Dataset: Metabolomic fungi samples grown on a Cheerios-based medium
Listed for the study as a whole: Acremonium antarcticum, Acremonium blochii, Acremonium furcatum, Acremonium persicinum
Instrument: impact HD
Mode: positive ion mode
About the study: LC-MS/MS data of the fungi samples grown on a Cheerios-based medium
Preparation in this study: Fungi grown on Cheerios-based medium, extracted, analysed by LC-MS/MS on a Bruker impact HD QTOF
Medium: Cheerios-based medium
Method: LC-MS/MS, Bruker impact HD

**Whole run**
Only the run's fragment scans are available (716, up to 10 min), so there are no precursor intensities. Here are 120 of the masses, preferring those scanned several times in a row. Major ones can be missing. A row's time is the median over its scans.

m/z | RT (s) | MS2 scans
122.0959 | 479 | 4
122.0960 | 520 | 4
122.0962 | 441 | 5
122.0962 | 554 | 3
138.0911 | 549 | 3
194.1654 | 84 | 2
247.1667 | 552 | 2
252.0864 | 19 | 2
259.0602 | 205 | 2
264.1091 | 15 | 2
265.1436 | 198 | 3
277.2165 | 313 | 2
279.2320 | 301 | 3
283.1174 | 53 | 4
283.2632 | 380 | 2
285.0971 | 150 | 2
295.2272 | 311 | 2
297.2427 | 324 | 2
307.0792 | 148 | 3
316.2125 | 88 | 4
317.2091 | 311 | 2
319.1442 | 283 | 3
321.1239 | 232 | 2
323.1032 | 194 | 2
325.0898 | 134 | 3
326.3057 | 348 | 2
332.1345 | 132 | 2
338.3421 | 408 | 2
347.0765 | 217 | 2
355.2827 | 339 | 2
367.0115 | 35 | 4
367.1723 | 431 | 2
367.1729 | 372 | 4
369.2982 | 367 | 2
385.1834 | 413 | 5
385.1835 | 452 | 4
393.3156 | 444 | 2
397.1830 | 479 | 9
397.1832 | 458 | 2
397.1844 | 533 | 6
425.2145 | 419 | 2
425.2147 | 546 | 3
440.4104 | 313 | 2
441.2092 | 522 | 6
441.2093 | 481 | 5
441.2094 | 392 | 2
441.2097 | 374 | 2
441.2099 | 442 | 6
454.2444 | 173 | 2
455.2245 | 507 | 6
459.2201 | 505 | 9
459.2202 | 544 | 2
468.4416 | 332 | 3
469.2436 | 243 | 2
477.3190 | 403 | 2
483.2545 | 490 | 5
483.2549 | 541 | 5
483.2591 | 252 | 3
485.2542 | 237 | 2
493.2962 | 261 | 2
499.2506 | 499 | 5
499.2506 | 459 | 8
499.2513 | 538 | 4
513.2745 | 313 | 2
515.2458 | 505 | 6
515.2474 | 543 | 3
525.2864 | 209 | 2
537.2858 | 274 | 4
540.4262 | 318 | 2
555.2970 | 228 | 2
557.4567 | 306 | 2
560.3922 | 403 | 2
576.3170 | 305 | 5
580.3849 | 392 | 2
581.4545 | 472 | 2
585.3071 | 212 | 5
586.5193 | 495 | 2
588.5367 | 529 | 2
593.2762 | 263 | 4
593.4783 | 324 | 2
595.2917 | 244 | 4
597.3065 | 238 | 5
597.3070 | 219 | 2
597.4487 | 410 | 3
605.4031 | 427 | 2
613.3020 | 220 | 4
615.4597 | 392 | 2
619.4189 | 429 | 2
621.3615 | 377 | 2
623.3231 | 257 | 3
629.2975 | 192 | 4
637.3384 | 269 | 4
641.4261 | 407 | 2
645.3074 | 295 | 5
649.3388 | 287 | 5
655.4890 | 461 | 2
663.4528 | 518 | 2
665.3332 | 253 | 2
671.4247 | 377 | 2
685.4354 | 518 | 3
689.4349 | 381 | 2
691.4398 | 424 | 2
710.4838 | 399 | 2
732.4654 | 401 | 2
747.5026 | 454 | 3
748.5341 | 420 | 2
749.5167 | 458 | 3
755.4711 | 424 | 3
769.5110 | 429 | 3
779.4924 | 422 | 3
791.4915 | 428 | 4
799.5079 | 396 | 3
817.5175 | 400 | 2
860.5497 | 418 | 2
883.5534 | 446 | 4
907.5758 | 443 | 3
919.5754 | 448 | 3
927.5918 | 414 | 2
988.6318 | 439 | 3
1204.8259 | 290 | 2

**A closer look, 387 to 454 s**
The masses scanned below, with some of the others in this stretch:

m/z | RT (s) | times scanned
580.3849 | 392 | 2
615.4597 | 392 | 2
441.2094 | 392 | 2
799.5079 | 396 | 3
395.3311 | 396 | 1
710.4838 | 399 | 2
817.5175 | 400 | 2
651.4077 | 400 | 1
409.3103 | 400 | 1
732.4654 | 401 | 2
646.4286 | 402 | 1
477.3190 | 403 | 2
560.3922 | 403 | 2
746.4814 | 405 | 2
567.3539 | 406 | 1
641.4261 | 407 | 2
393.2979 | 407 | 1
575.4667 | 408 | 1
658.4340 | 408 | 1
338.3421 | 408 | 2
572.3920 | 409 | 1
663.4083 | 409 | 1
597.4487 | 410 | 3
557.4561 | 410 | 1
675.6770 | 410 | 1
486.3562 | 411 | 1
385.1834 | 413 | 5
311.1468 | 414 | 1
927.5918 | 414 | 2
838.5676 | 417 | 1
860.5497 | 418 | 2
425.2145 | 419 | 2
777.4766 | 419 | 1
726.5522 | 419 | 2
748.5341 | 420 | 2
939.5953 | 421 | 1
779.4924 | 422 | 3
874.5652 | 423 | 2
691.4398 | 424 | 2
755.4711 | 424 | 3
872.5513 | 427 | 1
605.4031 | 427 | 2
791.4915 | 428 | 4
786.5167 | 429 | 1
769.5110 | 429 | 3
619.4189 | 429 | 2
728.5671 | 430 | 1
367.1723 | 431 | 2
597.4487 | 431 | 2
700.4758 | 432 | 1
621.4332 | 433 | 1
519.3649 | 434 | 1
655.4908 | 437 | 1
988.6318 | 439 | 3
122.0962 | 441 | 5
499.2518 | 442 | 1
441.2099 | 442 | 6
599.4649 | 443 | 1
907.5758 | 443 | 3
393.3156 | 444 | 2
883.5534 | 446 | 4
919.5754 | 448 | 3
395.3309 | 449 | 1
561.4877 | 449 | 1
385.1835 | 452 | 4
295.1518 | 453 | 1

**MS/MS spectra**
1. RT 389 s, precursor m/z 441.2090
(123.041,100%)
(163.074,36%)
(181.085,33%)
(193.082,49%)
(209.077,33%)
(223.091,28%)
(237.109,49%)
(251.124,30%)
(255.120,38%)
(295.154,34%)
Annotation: Likely formula C20H34O9 ([M+Na]+, ion C20H34NaO9+). This scan alone may not settle the call.
Peak assignments:
209.077: C9H14NaO4+
237.109: C11H18NaO4+
255.120: C11H20NaO5+
295.154: C16H23O5+

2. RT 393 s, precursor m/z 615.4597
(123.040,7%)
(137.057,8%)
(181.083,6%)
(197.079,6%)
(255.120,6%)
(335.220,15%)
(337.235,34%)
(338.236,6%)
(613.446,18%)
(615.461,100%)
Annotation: Best ion formula, uncertain: C36H64NaO6+. This scan alone may not settle the call.
Peak assignments:
137.057: C6H10NaO2+
181.083: C8H14NaO3+
197.079: C8H14NaO4+
255.120: C11H20NaO5+
335.220: C20H31O4+
337.235: C18H34NaO4+
615.461: C36H64NaO6+ precursor

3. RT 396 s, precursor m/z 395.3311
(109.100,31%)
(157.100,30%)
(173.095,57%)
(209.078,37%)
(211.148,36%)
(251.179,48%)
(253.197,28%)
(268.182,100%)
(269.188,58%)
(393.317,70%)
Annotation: Best ion formula, uncertain: C28H43O+.

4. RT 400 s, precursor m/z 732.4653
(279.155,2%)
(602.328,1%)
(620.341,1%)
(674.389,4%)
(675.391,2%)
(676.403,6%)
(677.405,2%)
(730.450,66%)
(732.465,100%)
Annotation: Ranked ion formulas (unconfirmed): C39H67NNaO10+ 0.45. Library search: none.

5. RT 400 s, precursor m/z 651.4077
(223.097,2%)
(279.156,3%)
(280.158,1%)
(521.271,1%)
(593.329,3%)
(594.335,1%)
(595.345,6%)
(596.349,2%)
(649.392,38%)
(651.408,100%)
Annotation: Losses from the precursor: C4H8 to 595.345. Formula: undetermined. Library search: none.

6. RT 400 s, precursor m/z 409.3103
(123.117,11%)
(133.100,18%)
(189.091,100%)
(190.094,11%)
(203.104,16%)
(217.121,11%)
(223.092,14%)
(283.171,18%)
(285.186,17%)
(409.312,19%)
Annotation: The ion is C28H41O2+. This scan alone may not settle the call.
Peak assignments:
123.117: C9H15+
133.100: C10H13+
189.091: C12H13O2+
217.121: C14H17O2+
409.312: C28H41O2+ precursor
Ranked candidates for C28H40O2 [M+H]+:
CC(C)C(C)C=CC(C)C1CCC2=C3C=CC4=CC(=O)CCC4(C)C3(O)CCC21C, p=9%
CC(C)C(C)C=CC(C)C1CC(O)C2C3=C(CCC12C)C1(C)CCC=CC1=CC3=O (in silico), p=4%
none of these, p=87%

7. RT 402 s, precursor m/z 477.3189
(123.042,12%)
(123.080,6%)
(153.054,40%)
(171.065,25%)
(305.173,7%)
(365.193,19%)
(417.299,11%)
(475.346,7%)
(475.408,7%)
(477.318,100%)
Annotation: Likely formula C26H46O6 ([M+Na]+, ion C26H46NaO6+).
Peak assignments:
123.080: C8H11O+
153.054: C8H9O3+
171.065: C8H11O4+
365.193: C18H30NaO6+
417.299: C26H41O4+
477.318: C26H46NaO6+ precursor
Ranked candidates for C26H46O6 [M+Na]+:
CCCCC(CC)COC(=O)C1CCC(OC(C)=O)CC1C(=O)OCC(CC)CCCC (in silico), p=6%
CCCCC(CC)COC(=O)C1CC(OC(C)=O)CC(C(=O)OCC(CC)CCCC)C1 (in silico), p=4%
none of these, p=90%

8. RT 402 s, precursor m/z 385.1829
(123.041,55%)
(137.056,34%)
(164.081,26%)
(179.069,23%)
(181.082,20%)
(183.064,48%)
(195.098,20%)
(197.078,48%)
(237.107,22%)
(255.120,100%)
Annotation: Best ion formula, uncertain: C17H30NaO8+.
Peak assignments:
137.056: C6H10NaO2+
183.064: C9H11O4+
197.078: C8H14NaO4+
255.120: C11H20NaO5+

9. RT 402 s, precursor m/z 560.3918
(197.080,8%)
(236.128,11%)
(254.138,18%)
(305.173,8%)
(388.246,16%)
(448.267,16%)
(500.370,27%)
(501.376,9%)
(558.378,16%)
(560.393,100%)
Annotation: Likely formula C31H55NO6 ([M+Na]+, ion C31H55NNaO6+).
Peak assignments:
197.080: C10H13O4+
236.128: C13H18NO3+
254.138: C13H20NO4+
305.173: C16H26NaO4+
388.246: C21H35NNaO4+
448.267: C23H39NNaO6+
500.370: C29H51NNaO4+
560.393: C31H55NNaO6+ precursor

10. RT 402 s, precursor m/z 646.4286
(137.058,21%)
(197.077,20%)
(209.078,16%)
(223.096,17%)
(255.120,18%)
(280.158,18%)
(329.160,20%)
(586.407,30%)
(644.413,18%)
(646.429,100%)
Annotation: Losses from the precursor: C2H4O2 to 586.407. Formula: undetermined. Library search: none.

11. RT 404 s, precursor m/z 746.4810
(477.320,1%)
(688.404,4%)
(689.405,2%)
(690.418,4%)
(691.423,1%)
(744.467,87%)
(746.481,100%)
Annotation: Ranked ion formulas (unconfirmed): C40H69NNaO10+ 0.22; C35H73NO13P+ 0.20. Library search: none.

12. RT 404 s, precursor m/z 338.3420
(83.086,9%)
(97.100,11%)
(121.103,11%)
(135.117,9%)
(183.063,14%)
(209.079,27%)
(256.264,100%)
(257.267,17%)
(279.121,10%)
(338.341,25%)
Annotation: Likely formula C22H43NO ([M+H]+, ion C22H44NO+). This scan alone may not settle the call.
Peak assignments:
83.086: C6H11+
135.117: C10H15+
256.264: C16H34NO+
338.341: C22H44NO+ precursor

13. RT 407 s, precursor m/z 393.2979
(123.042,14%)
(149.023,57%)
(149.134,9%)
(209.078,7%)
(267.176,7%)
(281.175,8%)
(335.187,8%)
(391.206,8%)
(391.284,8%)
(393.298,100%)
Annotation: Best ion formula, uncertain: C22H42NaO4+.

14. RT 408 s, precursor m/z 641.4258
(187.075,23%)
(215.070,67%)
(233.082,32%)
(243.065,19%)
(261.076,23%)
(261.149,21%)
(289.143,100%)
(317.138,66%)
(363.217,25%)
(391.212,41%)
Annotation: Likely formula C35H60O10 ([M+H]+, ion C35H61O10+). This ion alone may not settle the call.
Peak assignments:
187.075: C12H11O2+
215.070: C13H11O3+
233.082: C13H13O4+
243.065: C14H11O4+
261.076: C14H13O5+
261.149: C16H21O3+
289.143: C17H21O4+
317.138: C18H21O5+
363.217: C21H31O5+

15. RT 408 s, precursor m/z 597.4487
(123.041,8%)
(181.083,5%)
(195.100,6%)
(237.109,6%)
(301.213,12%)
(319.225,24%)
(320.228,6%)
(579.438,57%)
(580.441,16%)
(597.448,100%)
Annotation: Best ion formula, uncertain: C36H62NaO5+. This ion alone may not settle the call.
Peak assignments:
181.083: C8H14NaO3+
195.100: C9H16NaO3+
237.109: C11H18NaO4+
301.213: C18H30NaO2+
319.225: C20H31O3+
579.438: C36H60NaO4+
597.448: C36H62NaO5+ precursor

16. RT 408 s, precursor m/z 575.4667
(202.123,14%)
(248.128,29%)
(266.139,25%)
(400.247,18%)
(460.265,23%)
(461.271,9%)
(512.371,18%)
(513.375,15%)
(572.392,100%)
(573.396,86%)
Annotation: Best ion formula, uncertain: C36H63O5+. This scan alone may not settle the call. Much of the strong signal is not assigned to this ion.

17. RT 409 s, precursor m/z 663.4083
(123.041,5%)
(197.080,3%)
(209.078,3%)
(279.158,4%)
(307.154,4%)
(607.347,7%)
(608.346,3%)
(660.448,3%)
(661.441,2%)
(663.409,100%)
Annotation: Comes out with scan 14, and the two masses fit one molecule, C35H60O10, as [M+H]+ there and [M+Na]+ here. The ion is then C35H60NaO10+.
Peak assignments:
197.080: C10H13O4+
209.078: C9H14NaO4+
279.158: C16H23O4+
307.154: C17H23O5+
663.409: C35H60NaO10+ precursor

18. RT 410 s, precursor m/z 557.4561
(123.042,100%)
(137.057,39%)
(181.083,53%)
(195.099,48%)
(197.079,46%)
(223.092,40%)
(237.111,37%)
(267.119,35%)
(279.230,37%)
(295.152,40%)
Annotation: Formula: undetermined. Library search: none.

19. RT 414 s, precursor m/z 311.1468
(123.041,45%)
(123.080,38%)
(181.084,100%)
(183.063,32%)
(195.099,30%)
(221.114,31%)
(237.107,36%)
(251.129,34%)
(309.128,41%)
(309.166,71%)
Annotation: Likely formula C14H24O6 ([M+Na]+, ion C14H24NaO6+). This scan alone may not settle the call.
Peak assignments:
123.080: C8H11O+
181.084: C8H14NaO3+
183.063: C7H12NaO4+
195.099: C9H16NaO3+
221.114: C11H18NaO3+

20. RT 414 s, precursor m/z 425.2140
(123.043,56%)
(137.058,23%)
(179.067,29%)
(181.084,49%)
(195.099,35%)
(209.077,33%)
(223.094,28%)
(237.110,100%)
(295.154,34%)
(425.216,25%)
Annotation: Likely formula C20H34O8 ([M+Na]+, ion C20H34NaO8+).
Peak assignments:
137.058: C6H10NaO2+
179.067: C8H12NaO3+
181.084: C8H14NaO3+
195.099: C9H16NaO3+
223.094: C10H16NaO4+
237.110: C11H18NaO4+
295.154: C16H23O5+
425.216: C20H34NaO8+ precursor

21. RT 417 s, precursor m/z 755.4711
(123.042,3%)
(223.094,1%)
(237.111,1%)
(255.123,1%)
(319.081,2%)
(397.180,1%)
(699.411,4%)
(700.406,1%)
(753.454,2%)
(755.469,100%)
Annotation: Best ion formula, uncertain: C42H68NaO10+.
Peak assignments:
223.094: C10H16NaO4+
255.123: C13H19O5+
319.081: C16H15O7+
397.180: C27H25O3+
755.469: C42H68NaO10+ precursor

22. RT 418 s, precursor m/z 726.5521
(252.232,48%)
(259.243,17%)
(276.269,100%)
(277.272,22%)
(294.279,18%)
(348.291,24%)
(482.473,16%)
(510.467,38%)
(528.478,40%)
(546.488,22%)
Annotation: Lipid HexCer 35:3;O3 (C41H75NO9, [M+H]+); chains and positions are not fixed.
Peak assignments:
252.232: C16H30NO+
276.269: C19H34N+
294.279: C19H36NO+
348.291: C22H38NO2+
482.473: C34H60N+
528.478: C35H62NO2+
546.488: C35H64NO3+

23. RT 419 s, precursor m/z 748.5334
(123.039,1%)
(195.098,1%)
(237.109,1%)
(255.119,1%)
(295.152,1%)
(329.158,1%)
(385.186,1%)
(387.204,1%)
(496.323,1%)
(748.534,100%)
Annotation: Comes out with scan 22, and together they fit one molecule, C41H75NO9, as [M+H]+ there and [M+Na]+ here. Probably HexCer 35:3;O3, C41H75NO9, as [M+Na]+. This ion alone may not settle the call.
Peak assignments:
237.109: C11H18NaO4+
255.119: C11H20NaO5+
295.152: C14H24NaO5+
329.158: C16H25O7+
385.186: C19H29O8+
387.204: C22H29NO5+•
496.323: C25H47NNaO7+
748.534: C41H75NNaO9+ precursor

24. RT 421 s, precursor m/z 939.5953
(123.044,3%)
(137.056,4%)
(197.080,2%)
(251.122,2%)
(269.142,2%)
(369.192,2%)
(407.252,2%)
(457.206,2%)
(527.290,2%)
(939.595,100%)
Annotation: Best ion formula, uncertain: C56H84NaO10+. This ion alone may not settle the call.

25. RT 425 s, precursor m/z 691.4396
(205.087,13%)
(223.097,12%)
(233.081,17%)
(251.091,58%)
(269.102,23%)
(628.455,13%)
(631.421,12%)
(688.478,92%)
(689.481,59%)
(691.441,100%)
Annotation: Likely formula C37H64O10 ([M+Na]+, ion C37H64NaO10+).

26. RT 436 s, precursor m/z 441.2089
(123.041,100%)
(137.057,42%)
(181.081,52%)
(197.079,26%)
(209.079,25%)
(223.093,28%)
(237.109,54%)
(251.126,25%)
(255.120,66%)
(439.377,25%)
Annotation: Likely formula C20H34O9 ([M+Na]+, ion C20H34NaO9+). This scan alone may not settle the call.
Peak assignments:
137.057: C6H10NaO2+
197.079: C8H14NaO4+
223.093: C10H16NaO4+
237.109: C11H18NaO4+
251.126: C12H20NaO4+
255.120: C11H20NaO5+

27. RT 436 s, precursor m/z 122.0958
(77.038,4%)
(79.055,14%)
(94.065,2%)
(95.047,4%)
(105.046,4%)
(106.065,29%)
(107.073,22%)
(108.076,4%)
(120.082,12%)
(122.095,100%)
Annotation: Losses from the precursor: C2H7N to 77.038. Fragments with one fitting formula: 106.065 C7H8N+, 94.065 C6H8N+, 77.038 C6H5+. Formula: undetermined. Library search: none.

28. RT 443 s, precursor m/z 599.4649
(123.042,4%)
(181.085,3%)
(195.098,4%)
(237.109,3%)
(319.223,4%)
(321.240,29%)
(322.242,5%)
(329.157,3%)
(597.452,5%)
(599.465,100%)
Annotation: Likely formula C36H64O5 ([M+Na]+, ion C36H64NaO5+). This scan alone may not settle the call.
Peak assignments:
181.085: C10H13O3+
237.109: C11H18NaO4+
321.240: C18H34NaO3+
599.465: C36H64NaO5+ precursor

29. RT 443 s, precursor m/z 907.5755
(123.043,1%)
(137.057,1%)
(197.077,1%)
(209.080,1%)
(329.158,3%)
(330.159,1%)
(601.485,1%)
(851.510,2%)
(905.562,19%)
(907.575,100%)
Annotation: Best ion formula, uncertain: C48H84NaO14+. This scan alone may not settle the call.

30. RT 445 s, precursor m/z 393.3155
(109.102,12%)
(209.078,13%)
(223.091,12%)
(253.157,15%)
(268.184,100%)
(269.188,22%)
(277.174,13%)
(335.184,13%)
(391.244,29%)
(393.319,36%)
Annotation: Best ion formula, uncertain: C28H41O+. This scan alone may not settle the call.

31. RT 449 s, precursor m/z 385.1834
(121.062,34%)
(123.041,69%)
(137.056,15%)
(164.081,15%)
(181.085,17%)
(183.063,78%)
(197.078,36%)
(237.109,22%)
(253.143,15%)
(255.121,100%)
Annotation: Best ion formula, uncertain: C17H30NaO8+.
Peak assignments:
121.062: C6H10NaO+
181.085: C10H13O3+
183.063: C7H12NaO4+
197.078: C8H14NaO4+
237.109: C11H18NaO4+
253.143: C14H21O4+
255.121: C11H20NaO5+

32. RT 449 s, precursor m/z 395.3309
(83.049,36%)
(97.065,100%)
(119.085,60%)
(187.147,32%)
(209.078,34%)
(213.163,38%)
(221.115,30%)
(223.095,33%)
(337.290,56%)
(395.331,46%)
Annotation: Best ion formula, uncertain: C28H43O+.

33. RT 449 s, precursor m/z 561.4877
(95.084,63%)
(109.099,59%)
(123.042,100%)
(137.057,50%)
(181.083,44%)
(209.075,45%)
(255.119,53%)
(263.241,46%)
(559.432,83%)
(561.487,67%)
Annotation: Best ion formula, uncertain: C36H65O4+.

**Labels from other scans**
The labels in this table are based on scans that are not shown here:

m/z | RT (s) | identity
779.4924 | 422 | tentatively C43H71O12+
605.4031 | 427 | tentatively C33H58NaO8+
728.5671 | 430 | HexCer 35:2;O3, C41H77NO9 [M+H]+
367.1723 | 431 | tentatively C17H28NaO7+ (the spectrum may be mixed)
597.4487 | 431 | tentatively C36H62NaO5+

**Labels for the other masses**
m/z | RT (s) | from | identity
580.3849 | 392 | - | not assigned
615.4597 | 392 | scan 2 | tentatively C36H64NaO6+
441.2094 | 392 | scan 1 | probably C20H34O9 [M+Na]+
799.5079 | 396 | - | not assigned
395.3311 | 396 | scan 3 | tentatively C28H43O+
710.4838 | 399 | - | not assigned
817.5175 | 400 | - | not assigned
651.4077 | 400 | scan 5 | not assigned
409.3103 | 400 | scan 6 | probably C28H41O2+
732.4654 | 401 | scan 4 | not assigned
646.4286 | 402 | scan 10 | not assigned
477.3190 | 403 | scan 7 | probably C26H46O6 [M+Na]+
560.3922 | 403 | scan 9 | probably C31H55NO6 [M+Na]+
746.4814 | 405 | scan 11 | not assigned
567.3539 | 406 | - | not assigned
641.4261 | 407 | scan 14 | probably C35H60O10 [M+H]+
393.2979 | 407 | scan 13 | tentatively C22H42NaO4+
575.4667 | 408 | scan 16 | tentatively C36H63O5+ (the spectrum may be mixed)
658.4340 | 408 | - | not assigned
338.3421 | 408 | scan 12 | probably C22H43NO [M+H]+
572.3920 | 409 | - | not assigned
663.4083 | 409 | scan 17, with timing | probably [M+Na]+ of the molecule that gives 641.4261 (C35H60O10)
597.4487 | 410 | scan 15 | tentatively C36H62NaO5+
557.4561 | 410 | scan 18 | not assigned
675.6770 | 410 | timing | probably [2M+H]+ of the molecule that gives 338.3421 (C22H43NO)
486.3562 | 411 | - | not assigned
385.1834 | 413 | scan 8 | tentatively C17H30NaO8+
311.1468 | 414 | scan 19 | probably C14H24O6 [M+Na]+
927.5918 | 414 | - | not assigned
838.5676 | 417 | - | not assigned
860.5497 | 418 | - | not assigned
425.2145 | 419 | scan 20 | probably C20H34O8 [M+Na]+
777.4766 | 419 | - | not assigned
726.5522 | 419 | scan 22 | HexCer 35:3;O3, C41H75NO9 [M+H]+
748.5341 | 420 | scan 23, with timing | probably [M+Na]+ of the molecule that gives 726.5522 (HexCer 35:3;O3)
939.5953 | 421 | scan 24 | tentatively C56H84NaO10+
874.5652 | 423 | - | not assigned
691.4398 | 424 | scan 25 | probably C37H64O10 [M+Na]+
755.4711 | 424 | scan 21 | tentatively C42H68NaO10+
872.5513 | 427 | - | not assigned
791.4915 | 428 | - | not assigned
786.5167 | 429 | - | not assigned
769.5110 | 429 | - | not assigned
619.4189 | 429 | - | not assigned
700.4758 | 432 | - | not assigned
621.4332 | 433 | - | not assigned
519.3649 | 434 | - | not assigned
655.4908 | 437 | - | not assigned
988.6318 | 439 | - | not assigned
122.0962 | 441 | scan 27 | not assigned
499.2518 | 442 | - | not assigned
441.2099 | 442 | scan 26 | probably C20H34O9 [M+Na]+
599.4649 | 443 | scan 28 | probably C36H64O5 [M+Na]+
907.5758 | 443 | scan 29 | tentatively C48H84NaO14+
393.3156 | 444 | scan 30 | tentatively C28H41O+
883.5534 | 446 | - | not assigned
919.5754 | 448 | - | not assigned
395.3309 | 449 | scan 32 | tentatively C28H43O+
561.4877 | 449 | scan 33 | tentatively C36H65O4+
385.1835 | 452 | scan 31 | tentatively C17H30NaO8+
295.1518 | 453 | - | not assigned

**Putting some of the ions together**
- At 407 s, 2 masses probably come from one molecule, C35H60O10: 641.4261 [M+H]+ and 663.4083 [M+Na]+.
- At 408 s, 2 masses probably come from one molecule, C22H43NO: 338.3421 [M+H]+ and 675.6770 [2M+H]+.
- At 419 s, 2 masses probably come from one molecule, HexCer 35:3;O3 (C41H75NO9): 726.5522 [M+H]+ and 748.5341 [M+Na]+.